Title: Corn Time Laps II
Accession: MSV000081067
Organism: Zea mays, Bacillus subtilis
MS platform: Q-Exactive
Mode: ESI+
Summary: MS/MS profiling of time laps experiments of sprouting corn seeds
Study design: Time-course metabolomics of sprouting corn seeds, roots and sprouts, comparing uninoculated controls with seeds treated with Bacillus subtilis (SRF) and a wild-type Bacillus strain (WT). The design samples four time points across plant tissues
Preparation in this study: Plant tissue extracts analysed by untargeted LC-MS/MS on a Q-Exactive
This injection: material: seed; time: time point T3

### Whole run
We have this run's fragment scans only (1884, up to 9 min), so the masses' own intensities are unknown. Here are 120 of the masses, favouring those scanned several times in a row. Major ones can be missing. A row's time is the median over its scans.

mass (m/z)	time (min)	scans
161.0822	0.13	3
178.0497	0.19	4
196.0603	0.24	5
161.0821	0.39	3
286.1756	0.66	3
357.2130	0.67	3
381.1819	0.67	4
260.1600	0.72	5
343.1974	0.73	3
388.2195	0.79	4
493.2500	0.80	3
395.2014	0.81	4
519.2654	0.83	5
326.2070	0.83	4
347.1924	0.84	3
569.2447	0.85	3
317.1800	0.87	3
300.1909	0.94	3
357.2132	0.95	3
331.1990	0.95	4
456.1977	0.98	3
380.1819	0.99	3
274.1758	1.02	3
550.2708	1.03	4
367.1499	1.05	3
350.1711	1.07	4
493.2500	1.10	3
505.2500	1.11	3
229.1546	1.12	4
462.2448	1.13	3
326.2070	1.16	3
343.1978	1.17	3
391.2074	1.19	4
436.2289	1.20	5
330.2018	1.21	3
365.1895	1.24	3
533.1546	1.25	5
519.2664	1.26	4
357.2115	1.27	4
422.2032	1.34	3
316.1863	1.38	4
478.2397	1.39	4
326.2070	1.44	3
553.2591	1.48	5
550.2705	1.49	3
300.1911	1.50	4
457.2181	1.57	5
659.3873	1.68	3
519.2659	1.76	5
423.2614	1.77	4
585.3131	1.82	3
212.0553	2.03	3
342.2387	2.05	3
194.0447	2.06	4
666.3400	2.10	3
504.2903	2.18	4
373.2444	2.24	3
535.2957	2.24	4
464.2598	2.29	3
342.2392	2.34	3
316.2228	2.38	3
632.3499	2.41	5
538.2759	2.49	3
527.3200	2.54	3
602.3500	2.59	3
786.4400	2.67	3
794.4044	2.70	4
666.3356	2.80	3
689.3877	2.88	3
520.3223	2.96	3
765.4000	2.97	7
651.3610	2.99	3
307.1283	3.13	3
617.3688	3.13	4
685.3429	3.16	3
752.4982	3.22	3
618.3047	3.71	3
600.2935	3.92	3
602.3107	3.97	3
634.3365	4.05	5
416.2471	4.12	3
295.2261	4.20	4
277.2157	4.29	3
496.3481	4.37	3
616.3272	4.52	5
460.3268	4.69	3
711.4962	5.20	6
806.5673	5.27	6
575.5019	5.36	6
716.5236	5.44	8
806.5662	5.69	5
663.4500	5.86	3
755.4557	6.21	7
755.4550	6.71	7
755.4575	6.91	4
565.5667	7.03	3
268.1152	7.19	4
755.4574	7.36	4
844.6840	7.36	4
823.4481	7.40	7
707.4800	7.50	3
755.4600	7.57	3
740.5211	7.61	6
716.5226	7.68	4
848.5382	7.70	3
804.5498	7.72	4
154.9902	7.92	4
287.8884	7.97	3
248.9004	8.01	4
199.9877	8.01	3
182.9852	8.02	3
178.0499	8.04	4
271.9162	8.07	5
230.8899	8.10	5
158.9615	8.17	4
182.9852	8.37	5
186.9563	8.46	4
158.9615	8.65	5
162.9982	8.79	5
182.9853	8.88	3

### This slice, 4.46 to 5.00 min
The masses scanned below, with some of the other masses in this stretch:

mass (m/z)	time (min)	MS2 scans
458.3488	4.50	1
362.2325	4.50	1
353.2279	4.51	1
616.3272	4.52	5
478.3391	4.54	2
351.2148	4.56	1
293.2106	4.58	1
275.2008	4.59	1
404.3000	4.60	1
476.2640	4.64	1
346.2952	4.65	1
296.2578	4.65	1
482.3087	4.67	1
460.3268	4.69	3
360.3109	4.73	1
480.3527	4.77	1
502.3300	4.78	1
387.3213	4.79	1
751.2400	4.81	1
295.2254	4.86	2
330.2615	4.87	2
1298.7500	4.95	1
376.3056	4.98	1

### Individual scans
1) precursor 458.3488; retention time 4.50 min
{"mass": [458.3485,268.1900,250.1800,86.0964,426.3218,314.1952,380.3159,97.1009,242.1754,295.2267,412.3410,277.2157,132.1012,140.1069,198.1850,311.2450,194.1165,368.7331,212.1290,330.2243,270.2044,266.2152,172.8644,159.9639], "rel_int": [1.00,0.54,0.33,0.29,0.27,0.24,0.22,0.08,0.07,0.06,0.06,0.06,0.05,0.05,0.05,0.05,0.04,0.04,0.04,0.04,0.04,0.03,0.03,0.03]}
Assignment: Formula candidates: C25H48NO6+ 0.78. Top candidate: [M+H]+ of C25H47NO6. If C25H48NO6+: peaks explained: 426.3218 C24H44NO5+, 412.3410 C24H46NO4+, 380.3159 C23H42NO3+, 314.1952 C16H28NO5+, 295.2267 C18H31O3+, 270.2044 C15H28NO3+, 268.1900 C15H26NO3+, 250.1800 C15H24NO2+, 242.1754 C13H24NO3+, 212.1290 C11H18NO3+, 198.1850 C12H24NO+, 194.1165 C11H16NO2+, 140.1069 C8H14NO+, 132.1012 C6H14NO2+, 97.1009 C7H13+, 86.0964 C5H12N+. Neutral losses: CH4O to 426.3218.

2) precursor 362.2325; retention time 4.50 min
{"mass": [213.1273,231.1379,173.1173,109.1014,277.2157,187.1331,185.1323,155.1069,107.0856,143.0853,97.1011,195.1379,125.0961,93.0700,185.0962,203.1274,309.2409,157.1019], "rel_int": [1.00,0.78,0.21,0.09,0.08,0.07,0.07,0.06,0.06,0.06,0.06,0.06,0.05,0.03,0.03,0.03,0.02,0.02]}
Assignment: Best ion formula, uncertain: C21H32NO4+.
Fragment ions: 97.1011 = C7H13+; 107.0856 = C8H11+; 109.1014 = C8H13+; 125.0961 = C8H13O+; 143.0853 = C11H11+; 155.1069 = C9H15O2+; 173.1173 = C9H17O3+; 185.1323 = C14H17+; 187.1331 = C10H19O3+; 195.1379 = C12H19O2+; 213.1273 = C15H17O+; 231.1379 = C15H19O2+; 277.2157 = C18H29O2+

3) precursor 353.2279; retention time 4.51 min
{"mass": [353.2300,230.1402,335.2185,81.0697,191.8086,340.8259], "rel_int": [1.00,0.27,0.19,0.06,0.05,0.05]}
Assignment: Best ion formula, uncertain: C18H34NaO5+. A better scan would help confirm this.

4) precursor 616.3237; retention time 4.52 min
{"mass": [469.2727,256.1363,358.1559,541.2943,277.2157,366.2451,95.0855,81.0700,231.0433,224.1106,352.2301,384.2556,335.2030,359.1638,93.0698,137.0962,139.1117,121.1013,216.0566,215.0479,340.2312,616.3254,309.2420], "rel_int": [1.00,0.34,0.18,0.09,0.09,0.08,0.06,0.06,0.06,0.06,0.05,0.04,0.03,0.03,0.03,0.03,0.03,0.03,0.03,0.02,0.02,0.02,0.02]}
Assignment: Best ion formula, uncertain: C29H50N3O9S+. A better scan would help confirm this.
Fragment ions: 81.0700 = C6H9+; 95.0855 = C7H11+; 224.1106 = C12H18NOS+; 256.1363 = C13H22NO2S+; 277.2157 = C18H29O2+; 352.2301 = C20H34NO2S+; 358.1559 = C16H26N2O5S+•; 366.2451 = C21H36NO2S+; 541.2943 = C27H45N2O7S+; 616.3254 = precursor

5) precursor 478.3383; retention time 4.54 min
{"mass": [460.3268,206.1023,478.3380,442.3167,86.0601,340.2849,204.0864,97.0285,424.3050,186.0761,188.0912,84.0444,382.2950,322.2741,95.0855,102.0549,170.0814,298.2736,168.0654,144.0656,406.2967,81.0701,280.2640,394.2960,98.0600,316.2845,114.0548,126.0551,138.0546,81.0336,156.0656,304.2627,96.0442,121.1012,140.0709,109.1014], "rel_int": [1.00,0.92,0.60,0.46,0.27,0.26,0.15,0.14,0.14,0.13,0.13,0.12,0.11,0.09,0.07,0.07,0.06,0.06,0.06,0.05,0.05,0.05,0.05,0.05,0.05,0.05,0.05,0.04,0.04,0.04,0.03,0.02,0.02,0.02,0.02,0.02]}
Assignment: C24H48NO8+; most likely C24H47NO8 as [M+H]+. No structure assigned.
Fragment ions: 81.0336 = C5H5O+; 81.0701 = C6H9+; 84.0444 = C4H6NO+; 86.0601 = C4H8NO+; 95.0855 = C7H11+; 97.0285 = C5H5O2+; 98.0600 = C5H8NO+; 102.0549 = C4H8NO2+; 114.0548 = C5H8NO2+; 126.0551 = C6H8NO2+; 138.0546 = C7H8NO2+; 144.0656 = C6H10NO3+; 168.0654 = C8H10NO3+; 170.0814 = C8H12NO3+; 186.0761 = C8H12NO4+; 188.0912 = C8H14NO4+; 204.0864 = C8H14NO5+; 206.1023 = C8H16NO5+; 280.2640 = C18H34NO+; 298.2736 = C18H36NO2+; 316.2845 = C18H38NO3+; 340.2849 = C20H38NO3+; 382.2950 = C22H40NO4+; 394.2960 = C23H40NO4+; 406.2967 = C24H40NO4+; 424.3050 = C24H42NO5+; 442.3167 = C24H44NO6+; 460.3268 = C24H46NO7+; 478.3380 = precursor

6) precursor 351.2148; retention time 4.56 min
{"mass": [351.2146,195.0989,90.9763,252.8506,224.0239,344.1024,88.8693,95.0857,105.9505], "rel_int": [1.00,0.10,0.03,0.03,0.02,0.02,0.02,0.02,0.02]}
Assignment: Best ion formula, uncertain: C20H31O5+. A better scan would help confirm this.

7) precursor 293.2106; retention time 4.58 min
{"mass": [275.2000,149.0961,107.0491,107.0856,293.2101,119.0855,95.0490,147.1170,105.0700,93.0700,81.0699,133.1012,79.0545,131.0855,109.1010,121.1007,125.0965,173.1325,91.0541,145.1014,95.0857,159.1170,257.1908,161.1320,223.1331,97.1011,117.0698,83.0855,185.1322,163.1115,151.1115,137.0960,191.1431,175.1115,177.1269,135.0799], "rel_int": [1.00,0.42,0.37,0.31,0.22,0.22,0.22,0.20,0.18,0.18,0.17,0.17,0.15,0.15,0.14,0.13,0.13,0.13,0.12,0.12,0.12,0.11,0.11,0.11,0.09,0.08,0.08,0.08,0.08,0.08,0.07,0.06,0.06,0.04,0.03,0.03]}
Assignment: Composition C18H29O3+; not identified further.
Fragment ions: 79.0545 = C6H7+; 81.0699 = C6H9+; 83.0855 = C6H11+; 91.0541 = C7H7+; 93.0700 = C7H9+; 95.0490 = C6H7O+; 95.0857 = C7H11+; 97.1011 = C7H13+; 105.0700 = C8H9+; 107.0491 = C7H7O+; 107.0856 = C8H11+; 109.1010 = C8H13+; 117.0698 = C9H9+; 119.0855 = C9H11+; 121.1007 = C9H13+; 125.0965 = C8H13O+; 131.0855 = C10H11+; 133.1012 = C10H13+; 137.0960 = C9H13O+; 145.1014 = C11H13+; 147.1170 = C11H15+; 149.0961 = C10H13O+; 151.1115 = C10H15O+; 159.1170 = C12H15+; 161.1320 = C12H17+; 163.1115 = C11H15O+; 173.1325 = C13H17+; 191.1431 = C13H19O+; 223.1331 = C13H19O3+; 257.1908 = C18H25O+; 275.2000 = C18H27O2+; 293.2101 = precursor

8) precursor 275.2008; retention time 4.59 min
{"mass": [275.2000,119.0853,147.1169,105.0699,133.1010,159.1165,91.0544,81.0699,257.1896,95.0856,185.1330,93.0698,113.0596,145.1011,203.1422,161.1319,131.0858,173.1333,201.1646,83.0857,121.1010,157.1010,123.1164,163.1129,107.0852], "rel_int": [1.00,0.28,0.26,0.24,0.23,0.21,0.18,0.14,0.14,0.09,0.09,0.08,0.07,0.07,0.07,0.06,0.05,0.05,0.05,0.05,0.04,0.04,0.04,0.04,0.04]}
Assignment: Composition C18H27O2+; not identified further. Class: Fatty Acyls.
Fragment ions: 81.0699 = C6H9+; 83.0857 = C6H11+; 91.0544 = C7H7+; 93.0698 = C7H9+; 95.0856 = C7H11+; 105.0699 = C8H9+; 107.0852 = C8H11+; 113.0596 = C6H9O2+; 119.0853 = C9H11+; 121.1010 = C9H13+; 123.1164 = C9H15+; 131.0858 = C10H11+; 133.1010 = C10H13+; 145.1011 = C11H13+; 147.1169 = C11H15+; 157.1010 = C12H13+; 159.1165 = C12H15+; 161.1319 = C12H17+; 173.1333 = C13H17+; 185.1330 = C14H17+; 201.1646 = C15H21+; 203.1422 = C14H19O+; 257.1896 = C18H25O+; 275.2000 = precursor

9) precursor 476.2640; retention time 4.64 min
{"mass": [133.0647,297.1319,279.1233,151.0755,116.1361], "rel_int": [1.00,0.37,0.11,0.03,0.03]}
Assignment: Best ion formula, uncertain: C26H38NO7+.
Fragment ions: 133.0647 = C9H9O+; 279.1233 = C15H19O5+; 297.1319 = C15H21O6+

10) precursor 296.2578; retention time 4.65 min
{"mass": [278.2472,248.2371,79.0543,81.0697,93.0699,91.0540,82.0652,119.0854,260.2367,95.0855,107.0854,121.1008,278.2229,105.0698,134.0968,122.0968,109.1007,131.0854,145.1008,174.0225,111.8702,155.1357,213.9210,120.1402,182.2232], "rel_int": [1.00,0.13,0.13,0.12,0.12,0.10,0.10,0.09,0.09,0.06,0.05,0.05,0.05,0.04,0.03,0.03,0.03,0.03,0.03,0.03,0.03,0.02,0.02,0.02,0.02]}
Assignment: C18H34NO2+; most likely C18H33NO2 as [M+H]+. No structure assigned.
Fragment ions: 79.0543 = C6H7+; 81.0697 = C6H9+; 82.0652 = C5H8N+; 91.0540 = C7H7+; 93.0699 = C7H9+; 95.0855 = C7H11+; 107.0854 = C8H11+; 119.0854 = C9H11+; 121.1008 = C9H13+; 248.2371 = C17H30N+; 260.2367 = C18H30N+; 278.2472 = C18H32NO+

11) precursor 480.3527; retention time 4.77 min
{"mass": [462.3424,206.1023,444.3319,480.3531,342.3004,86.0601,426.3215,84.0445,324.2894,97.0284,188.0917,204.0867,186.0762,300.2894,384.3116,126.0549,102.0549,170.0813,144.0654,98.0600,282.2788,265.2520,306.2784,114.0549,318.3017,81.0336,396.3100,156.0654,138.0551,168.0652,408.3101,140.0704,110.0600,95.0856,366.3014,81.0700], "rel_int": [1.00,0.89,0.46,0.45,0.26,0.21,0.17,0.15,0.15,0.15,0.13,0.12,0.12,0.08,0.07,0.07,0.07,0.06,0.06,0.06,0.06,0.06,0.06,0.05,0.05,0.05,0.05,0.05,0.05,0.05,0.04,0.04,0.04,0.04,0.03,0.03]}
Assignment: C24H50NO8+; most likely C24H49NO8 as [M+H]+. No structure assigned.
Fragment ions: 81.0336 = C5H5O+; 84.0445 = C4H6NO+; 86.0601 = C4H8NO+; 97.0284 = C5H5O2+; 98.0600 = C5H8NO+; 102.0549 = C4H8NO2+; 114.0549 = C5H8NO2+; 126.0549 = C6H8NO2+; 138.0551 = C7H8NO2+; 140.0704 = C7H10NO2+; 144.0654 = C6H10NO3+; 156.0654 = C7H10NO3+; 168.0652 = C8H10NO3+; 170.0813 = C8H12NO3+; 186.0762 = C8H12NO4+; 188.0917 = C8H14NO4+; 204.0867 = C8H14NO5+; 206.1023 = C8H16NO5+; 282.2788 = C18H36NO+; 300.2894 = C18H38NO2+; 318.3017 = C18H40NO3+; 342.3004 = C20H40NO3+; 384.3116 = C22H42NO4+; 396.3100 = C23H42NO4+; 408.3101 = C24H42NO4+; 426.3215 = C24H44NO5+; 444.3319 = C24H46NO6+; 462.3424 = C24H48NO7+; 480.3531 = precursor

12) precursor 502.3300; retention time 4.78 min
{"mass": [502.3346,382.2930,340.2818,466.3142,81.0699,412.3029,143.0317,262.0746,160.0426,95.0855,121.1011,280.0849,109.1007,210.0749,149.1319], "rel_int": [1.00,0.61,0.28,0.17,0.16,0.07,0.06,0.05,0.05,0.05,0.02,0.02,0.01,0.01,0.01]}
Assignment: C24H49NNaO8+; most likely C24H49NO8 as [M+Na]+. No structure assigned. This ion alone may not settle the call.
Fragment ions: 81.0699 = C6H9+; 95.0855 = C7H11+; 143.0317 = C4H8NaO4+; 340.2818 = C18H39NNaO3+; 502.3346 = precursor

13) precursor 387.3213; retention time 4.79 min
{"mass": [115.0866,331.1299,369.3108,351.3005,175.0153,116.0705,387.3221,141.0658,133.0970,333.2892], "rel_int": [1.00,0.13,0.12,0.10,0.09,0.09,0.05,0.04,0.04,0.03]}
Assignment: Tentatively 3-hydroxyhexadecanoyl ornithine, CCCCCCCCCCCCCC(O)CC(=O)NC(CCCN)C(=O)O or a related isomer (C21H42N2O4, [M+H]+). Class: Carboxylic acids and derivatives.
Fragment ions: 115.0866 = C5H11N2O+; 116.0705 = C5H10NO2+; 351.3005 = C21H39N2O2+; 369.3108 = C21H41N2O3+; 387.3221 = precursor

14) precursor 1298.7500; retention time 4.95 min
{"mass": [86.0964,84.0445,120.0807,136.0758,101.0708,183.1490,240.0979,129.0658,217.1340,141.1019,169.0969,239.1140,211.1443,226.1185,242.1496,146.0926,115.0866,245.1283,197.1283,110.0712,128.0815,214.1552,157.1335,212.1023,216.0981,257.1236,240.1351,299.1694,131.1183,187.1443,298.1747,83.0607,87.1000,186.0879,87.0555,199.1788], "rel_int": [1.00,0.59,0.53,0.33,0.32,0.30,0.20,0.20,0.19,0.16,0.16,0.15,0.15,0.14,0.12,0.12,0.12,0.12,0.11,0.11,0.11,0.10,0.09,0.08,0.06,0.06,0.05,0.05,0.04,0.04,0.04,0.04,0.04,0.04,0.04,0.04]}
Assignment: Fragments with one fitting formula: 120.0807 C8H10N+, 115.0866 C5H11N2O+, 101.0708 C4H9N2O+, 86.0964 C5H12N+, 84.0445 C4H6NO+. Possible markers: 120.0807 (phenylalanine immonium), 86.0964 (leucine or isoleucine immonium), 84.0445 (glutamate or glutamine fragment).

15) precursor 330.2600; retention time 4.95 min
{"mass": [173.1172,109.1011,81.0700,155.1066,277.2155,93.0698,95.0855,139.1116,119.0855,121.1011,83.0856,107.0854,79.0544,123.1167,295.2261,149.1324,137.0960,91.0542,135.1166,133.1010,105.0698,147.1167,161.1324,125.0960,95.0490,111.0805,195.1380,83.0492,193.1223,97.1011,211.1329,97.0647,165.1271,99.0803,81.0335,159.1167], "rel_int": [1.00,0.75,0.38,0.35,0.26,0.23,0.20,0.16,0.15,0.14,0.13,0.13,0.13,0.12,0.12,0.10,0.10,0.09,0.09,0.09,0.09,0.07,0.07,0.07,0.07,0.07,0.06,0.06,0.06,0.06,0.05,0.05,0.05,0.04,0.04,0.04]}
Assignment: Fragments with one fitting formula: 123.1167 C9H15+, 121.1011 C9H13+, 119.0855 C9H11+, 109.1011 C8H13+, 107.0854 C8H11+, 105.0698 C8H9+, 97.1011 C7H13+, 95.0855 C7H11+, 93.0698 C7H9+, 91.0542 C7H7+, 83.0856 C6H11+, 81.0700 C6H9+, 79.0544 C6H7+.

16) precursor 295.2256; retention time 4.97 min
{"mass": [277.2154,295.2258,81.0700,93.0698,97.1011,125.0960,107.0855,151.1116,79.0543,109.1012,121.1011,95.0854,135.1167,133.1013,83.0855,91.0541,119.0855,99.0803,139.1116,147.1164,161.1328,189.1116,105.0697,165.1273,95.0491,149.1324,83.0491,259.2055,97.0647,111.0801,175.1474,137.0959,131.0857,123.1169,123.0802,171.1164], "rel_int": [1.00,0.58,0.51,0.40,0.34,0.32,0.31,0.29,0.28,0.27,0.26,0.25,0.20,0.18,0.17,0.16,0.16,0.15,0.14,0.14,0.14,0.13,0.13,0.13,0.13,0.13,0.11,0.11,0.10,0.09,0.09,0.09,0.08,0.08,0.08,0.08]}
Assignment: Composition C18H31O3+; not identified further.
Fragment ions: 79.0543 = C6H7+; 81.0700 = C6H9+; 83.0491 = C5H7O+; 83.0855 = C6H11+; 91.0541 = C7H7+; 93.0698 = C7H9+; 95.0491 = C6H7O+; 95.0854 = C7H11+; 97.0647 = C6H9O+; 97.1011 = C7H13+; 99.0803 = C6H11O+; 105.0697 = C8H9+; 107.0855 = C8H11+; 109.1012 = C8H13+; 111.0801 = C7H11O+; 119.0855 = C9H11+; 121.1011 = C9H13+; 123.0802 = C8H11O+; 123.1169 = C9H15+; 125.0960 = C8H13O+; 131.0857 = C10H11+; 133.1013 = C10H13+; 135.1167 = C10H15+; 137.0959 = C9H13O+; 139.1116 = C9H15O+; 147.1164 = C11H15+; 149.1324 = C11H17+; 151.1116 = C10H15O+; 161.1328 = C12H17+; 165.1273 = C11H17O+; 175.1474 = C13H19+; 259.2055 = C18H27O+; 277.2154 = C18H29O2+; 295.2258 = precursor

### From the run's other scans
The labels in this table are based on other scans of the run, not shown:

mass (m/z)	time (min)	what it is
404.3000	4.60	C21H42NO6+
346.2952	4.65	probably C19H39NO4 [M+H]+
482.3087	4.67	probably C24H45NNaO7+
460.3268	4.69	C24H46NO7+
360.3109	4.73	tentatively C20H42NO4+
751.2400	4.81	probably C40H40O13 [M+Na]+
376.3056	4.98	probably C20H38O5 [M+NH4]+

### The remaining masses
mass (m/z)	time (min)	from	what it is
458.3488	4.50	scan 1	unknown
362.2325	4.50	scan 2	tentatively C21H32NO4+
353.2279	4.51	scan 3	tentatively C18H34NaO5+
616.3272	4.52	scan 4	tentatively C29H50N3O9S+
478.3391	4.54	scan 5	probably C24H47NO8 [M+H]+
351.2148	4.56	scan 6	tentatively C20H31O5+
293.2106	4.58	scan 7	C18H29O3+
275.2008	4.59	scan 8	C18H27O2+
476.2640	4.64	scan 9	tentatively C26H38NO7+
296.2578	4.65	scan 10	probably C18H33NO2 [M+H]+
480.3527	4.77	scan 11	probably C24H49NO8 [M+H]+
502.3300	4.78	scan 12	probably C24H49NO8 [M+Na]+
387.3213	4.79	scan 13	tentatively 3-hydroxyhexadecanoyl ornithine or an isomer, C21H42N2O4 [M+H]+
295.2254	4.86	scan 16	C18H31O3+
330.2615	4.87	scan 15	unknown
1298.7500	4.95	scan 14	unknown